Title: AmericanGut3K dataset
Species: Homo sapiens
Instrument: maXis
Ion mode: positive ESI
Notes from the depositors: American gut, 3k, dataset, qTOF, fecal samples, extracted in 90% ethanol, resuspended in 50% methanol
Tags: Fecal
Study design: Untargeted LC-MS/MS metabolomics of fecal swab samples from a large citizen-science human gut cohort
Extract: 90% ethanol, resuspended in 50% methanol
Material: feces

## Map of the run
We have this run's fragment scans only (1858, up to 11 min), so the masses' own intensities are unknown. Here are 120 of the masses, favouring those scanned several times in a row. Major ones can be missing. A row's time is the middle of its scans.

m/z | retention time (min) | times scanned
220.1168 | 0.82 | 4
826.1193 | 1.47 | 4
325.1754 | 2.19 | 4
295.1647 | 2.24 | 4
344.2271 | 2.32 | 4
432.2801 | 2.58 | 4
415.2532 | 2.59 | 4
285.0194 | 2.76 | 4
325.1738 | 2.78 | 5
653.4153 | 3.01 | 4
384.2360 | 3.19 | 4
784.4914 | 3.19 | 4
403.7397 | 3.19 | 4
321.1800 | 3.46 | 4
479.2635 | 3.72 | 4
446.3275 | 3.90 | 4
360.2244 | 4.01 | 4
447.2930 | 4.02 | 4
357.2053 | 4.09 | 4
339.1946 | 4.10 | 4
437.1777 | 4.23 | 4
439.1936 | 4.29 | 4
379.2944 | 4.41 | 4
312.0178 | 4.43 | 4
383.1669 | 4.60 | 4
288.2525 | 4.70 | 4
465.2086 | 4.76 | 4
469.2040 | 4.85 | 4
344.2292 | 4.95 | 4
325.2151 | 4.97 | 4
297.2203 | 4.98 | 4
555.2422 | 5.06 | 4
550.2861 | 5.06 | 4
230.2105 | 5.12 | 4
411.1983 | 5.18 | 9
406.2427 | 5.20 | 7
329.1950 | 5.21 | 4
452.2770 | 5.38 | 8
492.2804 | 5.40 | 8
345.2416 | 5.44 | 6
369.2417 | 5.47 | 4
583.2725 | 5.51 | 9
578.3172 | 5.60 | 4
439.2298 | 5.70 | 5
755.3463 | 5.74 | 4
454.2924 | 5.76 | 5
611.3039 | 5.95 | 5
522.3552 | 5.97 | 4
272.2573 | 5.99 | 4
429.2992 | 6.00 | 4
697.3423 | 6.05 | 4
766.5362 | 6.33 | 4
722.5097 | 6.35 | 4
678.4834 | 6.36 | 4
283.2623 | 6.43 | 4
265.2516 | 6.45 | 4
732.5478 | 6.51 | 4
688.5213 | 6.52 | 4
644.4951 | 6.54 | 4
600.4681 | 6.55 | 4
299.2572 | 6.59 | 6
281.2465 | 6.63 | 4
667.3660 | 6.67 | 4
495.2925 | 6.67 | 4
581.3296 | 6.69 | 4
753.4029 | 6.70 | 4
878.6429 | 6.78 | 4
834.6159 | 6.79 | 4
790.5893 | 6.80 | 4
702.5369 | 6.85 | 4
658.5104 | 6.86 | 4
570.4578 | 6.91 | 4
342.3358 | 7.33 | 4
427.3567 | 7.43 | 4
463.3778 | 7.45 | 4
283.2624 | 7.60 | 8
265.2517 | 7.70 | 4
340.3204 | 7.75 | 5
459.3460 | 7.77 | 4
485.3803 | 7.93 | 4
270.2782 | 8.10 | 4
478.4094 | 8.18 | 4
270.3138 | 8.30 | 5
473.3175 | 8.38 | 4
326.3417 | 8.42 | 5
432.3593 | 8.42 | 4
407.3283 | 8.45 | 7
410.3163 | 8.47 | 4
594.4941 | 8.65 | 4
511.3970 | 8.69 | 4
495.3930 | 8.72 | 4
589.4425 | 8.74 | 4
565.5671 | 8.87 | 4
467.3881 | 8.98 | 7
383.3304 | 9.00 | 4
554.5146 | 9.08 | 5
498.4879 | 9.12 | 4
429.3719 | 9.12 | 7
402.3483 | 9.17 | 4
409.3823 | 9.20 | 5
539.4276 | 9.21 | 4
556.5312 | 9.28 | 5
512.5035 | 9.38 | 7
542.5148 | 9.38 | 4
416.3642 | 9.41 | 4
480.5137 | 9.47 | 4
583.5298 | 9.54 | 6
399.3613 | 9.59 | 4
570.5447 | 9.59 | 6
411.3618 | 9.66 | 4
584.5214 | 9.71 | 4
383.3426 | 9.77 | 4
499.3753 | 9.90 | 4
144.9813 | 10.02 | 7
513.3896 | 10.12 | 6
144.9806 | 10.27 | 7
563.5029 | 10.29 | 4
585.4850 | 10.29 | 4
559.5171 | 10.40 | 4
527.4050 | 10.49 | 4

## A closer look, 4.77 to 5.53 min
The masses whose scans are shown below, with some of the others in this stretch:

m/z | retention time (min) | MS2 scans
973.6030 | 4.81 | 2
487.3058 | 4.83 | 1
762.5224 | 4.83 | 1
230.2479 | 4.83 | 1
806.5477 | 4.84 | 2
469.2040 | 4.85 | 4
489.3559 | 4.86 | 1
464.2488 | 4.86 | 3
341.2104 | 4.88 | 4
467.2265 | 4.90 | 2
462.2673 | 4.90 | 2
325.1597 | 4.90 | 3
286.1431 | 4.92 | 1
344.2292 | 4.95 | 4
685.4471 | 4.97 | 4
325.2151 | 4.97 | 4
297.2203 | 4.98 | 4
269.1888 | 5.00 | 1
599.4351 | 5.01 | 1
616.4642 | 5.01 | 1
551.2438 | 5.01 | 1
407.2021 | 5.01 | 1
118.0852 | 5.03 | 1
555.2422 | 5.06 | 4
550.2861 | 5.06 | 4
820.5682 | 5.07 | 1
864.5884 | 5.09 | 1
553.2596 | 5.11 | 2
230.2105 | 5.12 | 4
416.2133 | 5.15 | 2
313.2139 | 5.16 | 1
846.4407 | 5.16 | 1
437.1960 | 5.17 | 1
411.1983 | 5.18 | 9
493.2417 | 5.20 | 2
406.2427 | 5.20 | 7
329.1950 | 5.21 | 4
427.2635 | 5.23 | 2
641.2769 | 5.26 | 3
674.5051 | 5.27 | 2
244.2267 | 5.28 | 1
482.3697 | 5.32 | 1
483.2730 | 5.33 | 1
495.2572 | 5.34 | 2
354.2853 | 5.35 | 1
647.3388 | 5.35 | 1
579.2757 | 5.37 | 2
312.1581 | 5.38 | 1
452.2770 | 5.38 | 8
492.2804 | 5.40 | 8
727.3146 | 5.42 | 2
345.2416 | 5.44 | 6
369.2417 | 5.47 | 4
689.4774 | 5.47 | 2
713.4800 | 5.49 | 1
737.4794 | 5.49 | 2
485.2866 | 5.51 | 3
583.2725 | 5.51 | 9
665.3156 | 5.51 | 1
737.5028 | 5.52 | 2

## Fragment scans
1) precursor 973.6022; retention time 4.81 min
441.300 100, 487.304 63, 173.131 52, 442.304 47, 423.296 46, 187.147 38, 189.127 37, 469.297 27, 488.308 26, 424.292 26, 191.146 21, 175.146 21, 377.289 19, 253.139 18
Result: Ion formula probably C58H85O12+.
Peak assignments:
  487.304: C29H43O6+
  469.297: C22H45O10+
  441.300: C21H45O9+
  424.292: C28H40O3+•
  377.289: C20H41O6+
  189.127: C13H17O+
  187.147: C14H19+
  175.146: C13H19+
  173.131: C13H17+

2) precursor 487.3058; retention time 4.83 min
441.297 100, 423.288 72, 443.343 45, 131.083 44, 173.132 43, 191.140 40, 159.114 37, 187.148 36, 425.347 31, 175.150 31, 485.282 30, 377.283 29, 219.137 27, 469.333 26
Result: Ion formula probably C29H43O6+.

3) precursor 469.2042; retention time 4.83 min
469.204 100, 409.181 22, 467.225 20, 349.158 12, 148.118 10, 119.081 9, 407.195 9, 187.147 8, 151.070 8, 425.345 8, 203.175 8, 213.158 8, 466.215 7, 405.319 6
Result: Ion formula probably C21H34NaO10+. This scan alone may not settle the call.

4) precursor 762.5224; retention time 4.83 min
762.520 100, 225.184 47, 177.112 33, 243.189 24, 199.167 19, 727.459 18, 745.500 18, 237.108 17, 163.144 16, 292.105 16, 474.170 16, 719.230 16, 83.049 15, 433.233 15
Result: By mass alone: 83.049 C5H7O+.

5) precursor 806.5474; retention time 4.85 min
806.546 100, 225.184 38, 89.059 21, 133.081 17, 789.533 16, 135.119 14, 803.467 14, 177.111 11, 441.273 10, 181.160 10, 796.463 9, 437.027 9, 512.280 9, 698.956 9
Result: By mass alone: 89.059 C4H9O2+. Often a marker: 89.059 (polyethylene glycol unit); isomers are possible.

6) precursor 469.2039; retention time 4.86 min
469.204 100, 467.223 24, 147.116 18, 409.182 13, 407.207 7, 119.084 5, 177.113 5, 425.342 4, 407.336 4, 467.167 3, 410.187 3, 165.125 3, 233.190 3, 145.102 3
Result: Ion formula probably C21H34NaO10+. This scan alone may not settle the call.

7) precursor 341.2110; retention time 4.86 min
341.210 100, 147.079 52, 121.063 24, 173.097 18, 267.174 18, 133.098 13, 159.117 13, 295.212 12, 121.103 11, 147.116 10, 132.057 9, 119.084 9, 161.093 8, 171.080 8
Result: Likely formula C22H28O3 ([M+H]+, ion C22H29O3+).
Peak assignments:
  341.210: C22H29O3+ (precursor)
  267.174: C19H23O+ (C3H6O2 lost)
  171.080: C12H11O+
  147.116: C11H15+
  147.079: C10H11O+
  132.057: C9H8O+•
  121.063: C8H9O+
  119.084: C9H11+
Candidates for C22H28O3 [M+H]+, with the chance of each:
  CC12C=CC(=O)C=C1CCC1C2CCC2(C)C(=CCC(=O)O)CCC12, p=0.10
  CC12C=CC(=O)C=C1CCC1C2CCC2(C)C1CCC21CC(=O)CO1, p=0.07
  none of these, p=0.83

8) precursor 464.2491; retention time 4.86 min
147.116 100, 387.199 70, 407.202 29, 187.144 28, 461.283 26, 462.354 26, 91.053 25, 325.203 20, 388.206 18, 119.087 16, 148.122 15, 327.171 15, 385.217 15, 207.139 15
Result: Ion formula probably C21H38NO10+. This scan alone may not settle the call.

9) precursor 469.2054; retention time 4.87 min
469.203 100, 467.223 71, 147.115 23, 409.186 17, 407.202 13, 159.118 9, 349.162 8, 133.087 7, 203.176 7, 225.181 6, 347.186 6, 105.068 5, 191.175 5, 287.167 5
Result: Ion formula probably C21H34NaO10+. This scan alone may not settle the call.

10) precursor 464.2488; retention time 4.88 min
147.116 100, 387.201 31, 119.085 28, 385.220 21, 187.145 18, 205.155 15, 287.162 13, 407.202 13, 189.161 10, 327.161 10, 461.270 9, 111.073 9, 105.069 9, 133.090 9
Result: Ion formula probably C21H38NO10+. This scan alone may not settle the call.
Peak assignments:
  387.201: C19H31O8+ (C2H7NO2 lost)
  385.220: C20H33O7+ (CH5NO3 lost)
  327.161: C13H27O9+
  287.162: C18H23O3+
  147.116: C11H15+
  119.085: C9H11+
  105.069: C8H9+

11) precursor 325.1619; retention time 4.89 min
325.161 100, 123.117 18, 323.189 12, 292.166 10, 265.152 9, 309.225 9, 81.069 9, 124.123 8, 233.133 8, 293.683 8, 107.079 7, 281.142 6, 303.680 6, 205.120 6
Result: Ion formula probably C15H26NaO6+. This scan alone may not settle the call.

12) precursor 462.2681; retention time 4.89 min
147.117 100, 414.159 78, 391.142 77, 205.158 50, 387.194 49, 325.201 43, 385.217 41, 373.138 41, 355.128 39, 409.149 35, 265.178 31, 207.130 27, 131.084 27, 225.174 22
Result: Composition C22H40NO9+; not identified further. This scan alone may not settle the call. Much of the strong signal is not assigned to this ion.

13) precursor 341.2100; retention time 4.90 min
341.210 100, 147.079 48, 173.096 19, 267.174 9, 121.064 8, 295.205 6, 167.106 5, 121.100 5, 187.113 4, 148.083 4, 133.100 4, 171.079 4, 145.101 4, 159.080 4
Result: Composition C22H29O3+; not identified further. Likely class: Steroids and steroid derivatives.
Peak assignments:
  341.210: C22H29O3+ (precursor)
  295.205: C21H27O+ (CH2O2 lost)
  267.174: C19H23O+ (C3H6O2 lost)
  171.079: C12H11O+
  167.106: C10H15O2+
  159.080: C11H11O+
  147.079: C10H11O+
  145.101: C11H13+
  133.100: C10H13+
  121.100: C9H13+
  121.064: C8H9O+

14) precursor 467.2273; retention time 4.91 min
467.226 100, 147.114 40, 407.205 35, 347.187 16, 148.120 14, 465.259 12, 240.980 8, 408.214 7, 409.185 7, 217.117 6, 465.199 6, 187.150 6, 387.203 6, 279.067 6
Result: Losses from the precursor: C2H4O2 to 407.205.

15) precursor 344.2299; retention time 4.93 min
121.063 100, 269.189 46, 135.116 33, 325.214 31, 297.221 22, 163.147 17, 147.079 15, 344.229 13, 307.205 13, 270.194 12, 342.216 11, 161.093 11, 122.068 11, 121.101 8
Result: Ranked ion formulas (unconfirmed): C20H30N3O2+ 0.61. The first would be C20H29N3O2 as [M+H]+. If C20H30N3O2+: peaks explained: 269.189 C19H25O+, 163.147 C12H19+, 147.079 C10H11O+, 135.116 C10H15+, 121.101 C9H13+, 121.063 C8H9O+.

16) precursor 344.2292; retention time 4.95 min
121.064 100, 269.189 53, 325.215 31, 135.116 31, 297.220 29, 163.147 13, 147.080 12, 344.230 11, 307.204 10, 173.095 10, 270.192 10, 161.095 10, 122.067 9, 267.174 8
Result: By mass alone: 163.147 C12H19+, 135.116 C10H15+.

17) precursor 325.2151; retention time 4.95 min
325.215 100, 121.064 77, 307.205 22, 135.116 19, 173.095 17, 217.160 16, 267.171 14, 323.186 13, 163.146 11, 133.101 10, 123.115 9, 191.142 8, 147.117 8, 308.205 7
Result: Composition C22H29O2+; not identified further. This scan alone may not settle the call.
Peak assignments:
  325.215: C22H29O2+ (precursor)
  307.205: C22H27O+ (H2O lost)
  267.171: C19H23O+ (C3H6O lost)
  191.142: C13H19O+
  173.095: C12H13O+
  135.116: C10H15+
  123.115: C9H15+
  121.064: C8H9O+
Candidates for C22H28O2 [M+H]+, with the chance of each:
  C=CCC1CC2=CC(=O)C=CC2(C)C2CCC3(C)C(=O)CCC3C12, p=0.16
  C#CC1(O)CCC2C3CCc4cc(OC)ccc4C3CCC21CC, p=0.07
  CCC=C1CC2C(CCC3(C)C(=O)CCC23)C2(C)C=CC(=O)C=C12, p=0.06
  C#CCC1(O)CCC2C3CCc4cc(OC)ccc4C3CCC21C, p=0.03
  none of these, p=0.68

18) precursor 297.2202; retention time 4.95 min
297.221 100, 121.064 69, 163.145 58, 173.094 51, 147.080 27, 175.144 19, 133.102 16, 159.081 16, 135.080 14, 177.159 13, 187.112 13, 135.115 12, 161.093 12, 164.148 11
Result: By mass alone: 135.080 C9H11O+.

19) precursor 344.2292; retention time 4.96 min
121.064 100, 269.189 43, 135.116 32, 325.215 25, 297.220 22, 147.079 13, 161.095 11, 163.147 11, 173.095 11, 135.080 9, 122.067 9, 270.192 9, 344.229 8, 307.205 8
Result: By mass alone: 163.147 C12H19+, 135.116 C10H15+.

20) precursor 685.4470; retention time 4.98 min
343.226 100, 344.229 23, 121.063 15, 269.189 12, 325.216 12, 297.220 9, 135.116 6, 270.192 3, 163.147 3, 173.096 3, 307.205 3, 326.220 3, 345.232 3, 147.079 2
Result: Composition C44H61O6+; not identified further. Likely class: Steroids and steroid derivatives.
Peak assignments:
  343.226: C22H31O3+
  325.216: C22H29O2+
  297.220: C21H29O+
  269.189: C19H25O+
  135.116: C10H15+
  121.063: C8H9O+

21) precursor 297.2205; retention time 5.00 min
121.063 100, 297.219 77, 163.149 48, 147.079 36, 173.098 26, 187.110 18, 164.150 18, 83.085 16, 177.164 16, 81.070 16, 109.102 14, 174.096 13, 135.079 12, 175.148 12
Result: Composition C21H29O+; not identified further. This scan alone may not settle the call.

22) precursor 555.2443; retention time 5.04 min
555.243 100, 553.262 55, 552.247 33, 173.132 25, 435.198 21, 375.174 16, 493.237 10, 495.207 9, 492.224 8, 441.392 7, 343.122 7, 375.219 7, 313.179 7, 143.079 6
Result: Ion formula probably C27H39O12+. This scan alone may not settle the call.

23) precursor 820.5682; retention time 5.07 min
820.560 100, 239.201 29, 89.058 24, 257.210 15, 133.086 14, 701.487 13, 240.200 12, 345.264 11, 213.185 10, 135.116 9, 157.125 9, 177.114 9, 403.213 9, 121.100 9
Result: Ion formula probably C48H79NNaO8+. Another ion of the same compound would help confirm this.

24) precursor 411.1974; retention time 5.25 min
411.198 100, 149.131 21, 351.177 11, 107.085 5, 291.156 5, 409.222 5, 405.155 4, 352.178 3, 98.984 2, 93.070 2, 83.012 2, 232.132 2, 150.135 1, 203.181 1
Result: Likely formula C19H32O8 ([M+Na]+, ion C19H32NaO8+). Likely class: Carboxylic acids and derivatives.
Peak assignments:
  411.198: C19H32NaO8+ (precursor)
  149.131: C11H17+
  107.085: C8H11+
  93.070: C7H9+
  83.012: C4H3O2+

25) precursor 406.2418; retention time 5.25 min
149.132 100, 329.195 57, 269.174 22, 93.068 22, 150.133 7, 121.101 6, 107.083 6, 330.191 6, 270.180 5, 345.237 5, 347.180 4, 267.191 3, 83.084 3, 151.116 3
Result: Appears at about the same time as scan 24, and the two masses fit one molecule, C19H32O8, as [M+Na]+ there and [M+NH4]+ here. So this ion is probably C19H36NO8+.
Peak assignments:
  329.195: C17H29O6+ (C2H7NO2 lost)
  269.174: C15H25O4+
  149.132: C11H17+
  121.101: C9H13+
  93.068: C7H9+

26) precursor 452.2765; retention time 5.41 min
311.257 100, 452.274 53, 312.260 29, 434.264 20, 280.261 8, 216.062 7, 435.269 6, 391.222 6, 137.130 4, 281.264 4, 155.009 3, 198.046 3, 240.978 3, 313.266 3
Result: Fragments are those of a lysophosphatidylethanolamine. Mass fits LPE 16:1, C21H42NO7P, as [M+H]+. The chain is known only by its carbons and double bonds.
Peak assignments:
  452.274: C21H43NO7P+ (precursor)
  434.264: C21H41NO6P+ (H2O lost)
  391.222: C19H36O6P+ (C2H7NO lost)
  311.257: C19H35O3+
  280.261: C18H34NO+
  216.062: C5H15NO6P+
  137.130: C10H17+

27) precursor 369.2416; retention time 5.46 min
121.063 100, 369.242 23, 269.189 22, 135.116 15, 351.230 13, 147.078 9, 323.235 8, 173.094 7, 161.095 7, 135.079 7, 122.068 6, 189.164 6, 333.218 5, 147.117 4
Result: Level 3: related to the [M+H]+ ion of testolactone, CC12CCC3C(CC=C4CC(=O)C=CC43C)C1CCC(=O)O2, with +C5H8 (+68.0626 Da). (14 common, 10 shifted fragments) Likely C24H32O3, observed as [M+H]+. The link is tentative.
Peak assignments:
  369.242: C24H33O3+ (precursor)
  351.230: C24H31O2+ (H2O lost)
  333.218: C24H29O+ (2 H2O lost)
  269.189: C19H25O+
  173.094: C12H13O+
  161.095: C11H13O+
  147.078: C10H11O+
  135.079: C9H11O+
  121.063: C8H9O+

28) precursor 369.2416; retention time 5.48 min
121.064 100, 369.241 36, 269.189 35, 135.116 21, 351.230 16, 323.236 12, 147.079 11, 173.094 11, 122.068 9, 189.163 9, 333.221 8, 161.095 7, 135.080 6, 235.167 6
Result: Composition C24H33O3+; not identified further. Likely class: Steroids and steroid derivatives.
Peak assignments:
  369.241: C24H33O3+ (precursor)
  351.230: C24H31O2+ (H2O lost)
  333.221: C24H29O+ (2 H2O lost)
  323.236: C23H31O+ (CH2O2 lost)
  269.189: C19H25O+
  235.167: C15H23O2+
  189.163: C14H21+
  173.094: C12H13O+
  161.095: C11H13O+
  147.079: C10H11O+
  135.116: C10H15+
  135.080: C9H11O+
  121.064: C8H9O+

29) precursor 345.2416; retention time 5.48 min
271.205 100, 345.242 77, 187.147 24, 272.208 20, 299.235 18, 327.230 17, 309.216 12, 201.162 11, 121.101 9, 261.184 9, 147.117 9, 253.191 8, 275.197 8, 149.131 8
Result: Composition C22H33O3+; not identified further.
Peak assignments:
  345.242: C22H33O3+ (precursor)
  327.230: C22H31O2+ (H2O lost)
  299.235: C21H31O+ (CH2O2 lost)
  275.197: C18H27O2+ (C4H6O lost)
  271.205: C19H27O+ (C3H6O2 lost)
  261.184: C17H25O2+ (C5H8O lost)
  201.162: C15H21+
  187.147: C14H19+
  149.131: C11H17+
  147.117: C11H15+
  121.101: C9H13+

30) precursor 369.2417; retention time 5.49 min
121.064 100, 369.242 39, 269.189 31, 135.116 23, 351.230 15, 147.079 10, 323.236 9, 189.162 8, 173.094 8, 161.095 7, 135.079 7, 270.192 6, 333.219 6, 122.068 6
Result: Composition C24H33O3+; not identified further. Likely class: Steroids and steroid derivatives.
Peak assignments:
  369.242: C24H33O3+ (precursor)
  351.230: C24H31O2+ (H2O lost)
  333.219: C24H29O+ (2 H2O lost)
  323.236: C23H31O+ (CH2O2 lost)
  269.189: C19H25O+
  189.162: C14H21+
  173.094: C12H13O+
  161.095: C11H13O+
  147.079: C10H11O+
  135.116: C10H15+
  135.079: C9H11O+
  121.064: C8H9O+

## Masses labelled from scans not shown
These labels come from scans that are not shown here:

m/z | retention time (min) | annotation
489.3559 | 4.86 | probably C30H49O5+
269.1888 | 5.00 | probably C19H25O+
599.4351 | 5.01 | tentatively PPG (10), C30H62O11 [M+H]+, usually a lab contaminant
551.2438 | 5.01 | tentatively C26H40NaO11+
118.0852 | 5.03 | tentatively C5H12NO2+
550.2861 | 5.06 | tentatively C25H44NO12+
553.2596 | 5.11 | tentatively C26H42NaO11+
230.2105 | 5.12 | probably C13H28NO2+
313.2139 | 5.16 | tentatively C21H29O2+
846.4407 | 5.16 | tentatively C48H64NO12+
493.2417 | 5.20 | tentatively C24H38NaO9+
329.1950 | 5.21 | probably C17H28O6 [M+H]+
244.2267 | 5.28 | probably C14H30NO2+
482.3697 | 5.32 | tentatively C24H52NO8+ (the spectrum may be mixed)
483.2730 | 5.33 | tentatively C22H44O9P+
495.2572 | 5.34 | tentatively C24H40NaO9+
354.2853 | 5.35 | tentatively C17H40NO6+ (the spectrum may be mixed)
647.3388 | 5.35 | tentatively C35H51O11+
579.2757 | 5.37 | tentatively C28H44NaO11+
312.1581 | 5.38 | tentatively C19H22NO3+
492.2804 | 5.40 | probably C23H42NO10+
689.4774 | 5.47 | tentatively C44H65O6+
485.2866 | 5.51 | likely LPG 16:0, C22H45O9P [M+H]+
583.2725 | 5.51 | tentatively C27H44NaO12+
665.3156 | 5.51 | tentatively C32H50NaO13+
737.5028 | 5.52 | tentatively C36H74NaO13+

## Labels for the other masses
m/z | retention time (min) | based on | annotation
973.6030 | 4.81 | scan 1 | tentatively C58H85O12+
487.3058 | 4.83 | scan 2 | tentatively C29H43O6+
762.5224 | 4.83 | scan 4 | unlabelled
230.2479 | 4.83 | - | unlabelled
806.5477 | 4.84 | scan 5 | unlabelled
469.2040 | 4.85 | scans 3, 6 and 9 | tentatively C21H34NaO10+
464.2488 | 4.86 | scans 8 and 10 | tentatively C21H38NO10+
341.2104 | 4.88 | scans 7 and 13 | probably C22H28O3 [M+H]+
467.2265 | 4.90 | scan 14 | unlabelled
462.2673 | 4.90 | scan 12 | probably C22H40NO9+ (the spectrum may be mixed)
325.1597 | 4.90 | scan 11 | tentatively C15H26NaO6+
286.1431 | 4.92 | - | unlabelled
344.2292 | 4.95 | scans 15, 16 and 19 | unlabelled
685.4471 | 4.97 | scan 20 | C44H61O6+
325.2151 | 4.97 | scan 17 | probably C22H29O2+
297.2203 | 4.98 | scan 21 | probably C21H29O+
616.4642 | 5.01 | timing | probably [M+NH4]+ of the molecule that gives 599.4351 (tentatively PPG (10)), usually a lab contaminant
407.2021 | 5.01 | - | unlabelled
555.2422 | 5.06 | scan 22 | tentatively C27H39O12+
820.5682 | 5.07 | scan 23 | tentatively C48H79NNaO8+
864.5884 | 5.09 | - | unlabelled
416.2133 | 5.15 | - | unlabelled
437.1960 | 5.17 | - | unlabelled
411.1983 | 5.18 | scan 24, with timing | probably [M+Na]+ of the molecule that gives 406.2427 (C19H32O8)
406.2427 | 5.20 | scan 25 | probably C19H32O8 [M+NH4]+
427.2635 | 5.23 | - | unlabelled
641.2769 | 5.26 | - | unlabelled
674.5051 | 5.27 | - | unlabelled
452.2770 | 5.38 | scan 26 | LPE 16:1, C21H42NO7P [M+H]+
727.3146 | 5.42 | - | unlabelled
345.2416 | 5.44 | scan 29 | C22H33O3+
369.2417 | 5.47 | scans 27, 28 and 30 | probably C24H32O3 [M+H]+
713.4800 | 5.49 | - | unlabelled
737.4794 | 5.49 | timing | probably [2M+H]+ of the molecule that gives 369.2417 (C24H32O3)

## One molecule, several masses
- At 5.01 min, 2 masses probably come from one molecule, tentatively PPG (10) (C30H62O11), usually a lab contaminant: 599.4351 [M+H]+ and 616.4642 [M+NH4]+.
- At 5.20 min, 2 masses probably come from one molecule, C19H32O8: 406.2427 [M+NH4]+ and 411.1983 [M+Na]+.
- At 5.47 min, 2 masses probably come from one molecule, C24H32O3: 369.2417 [M+H]+ and 737.4794 [2M+H]+.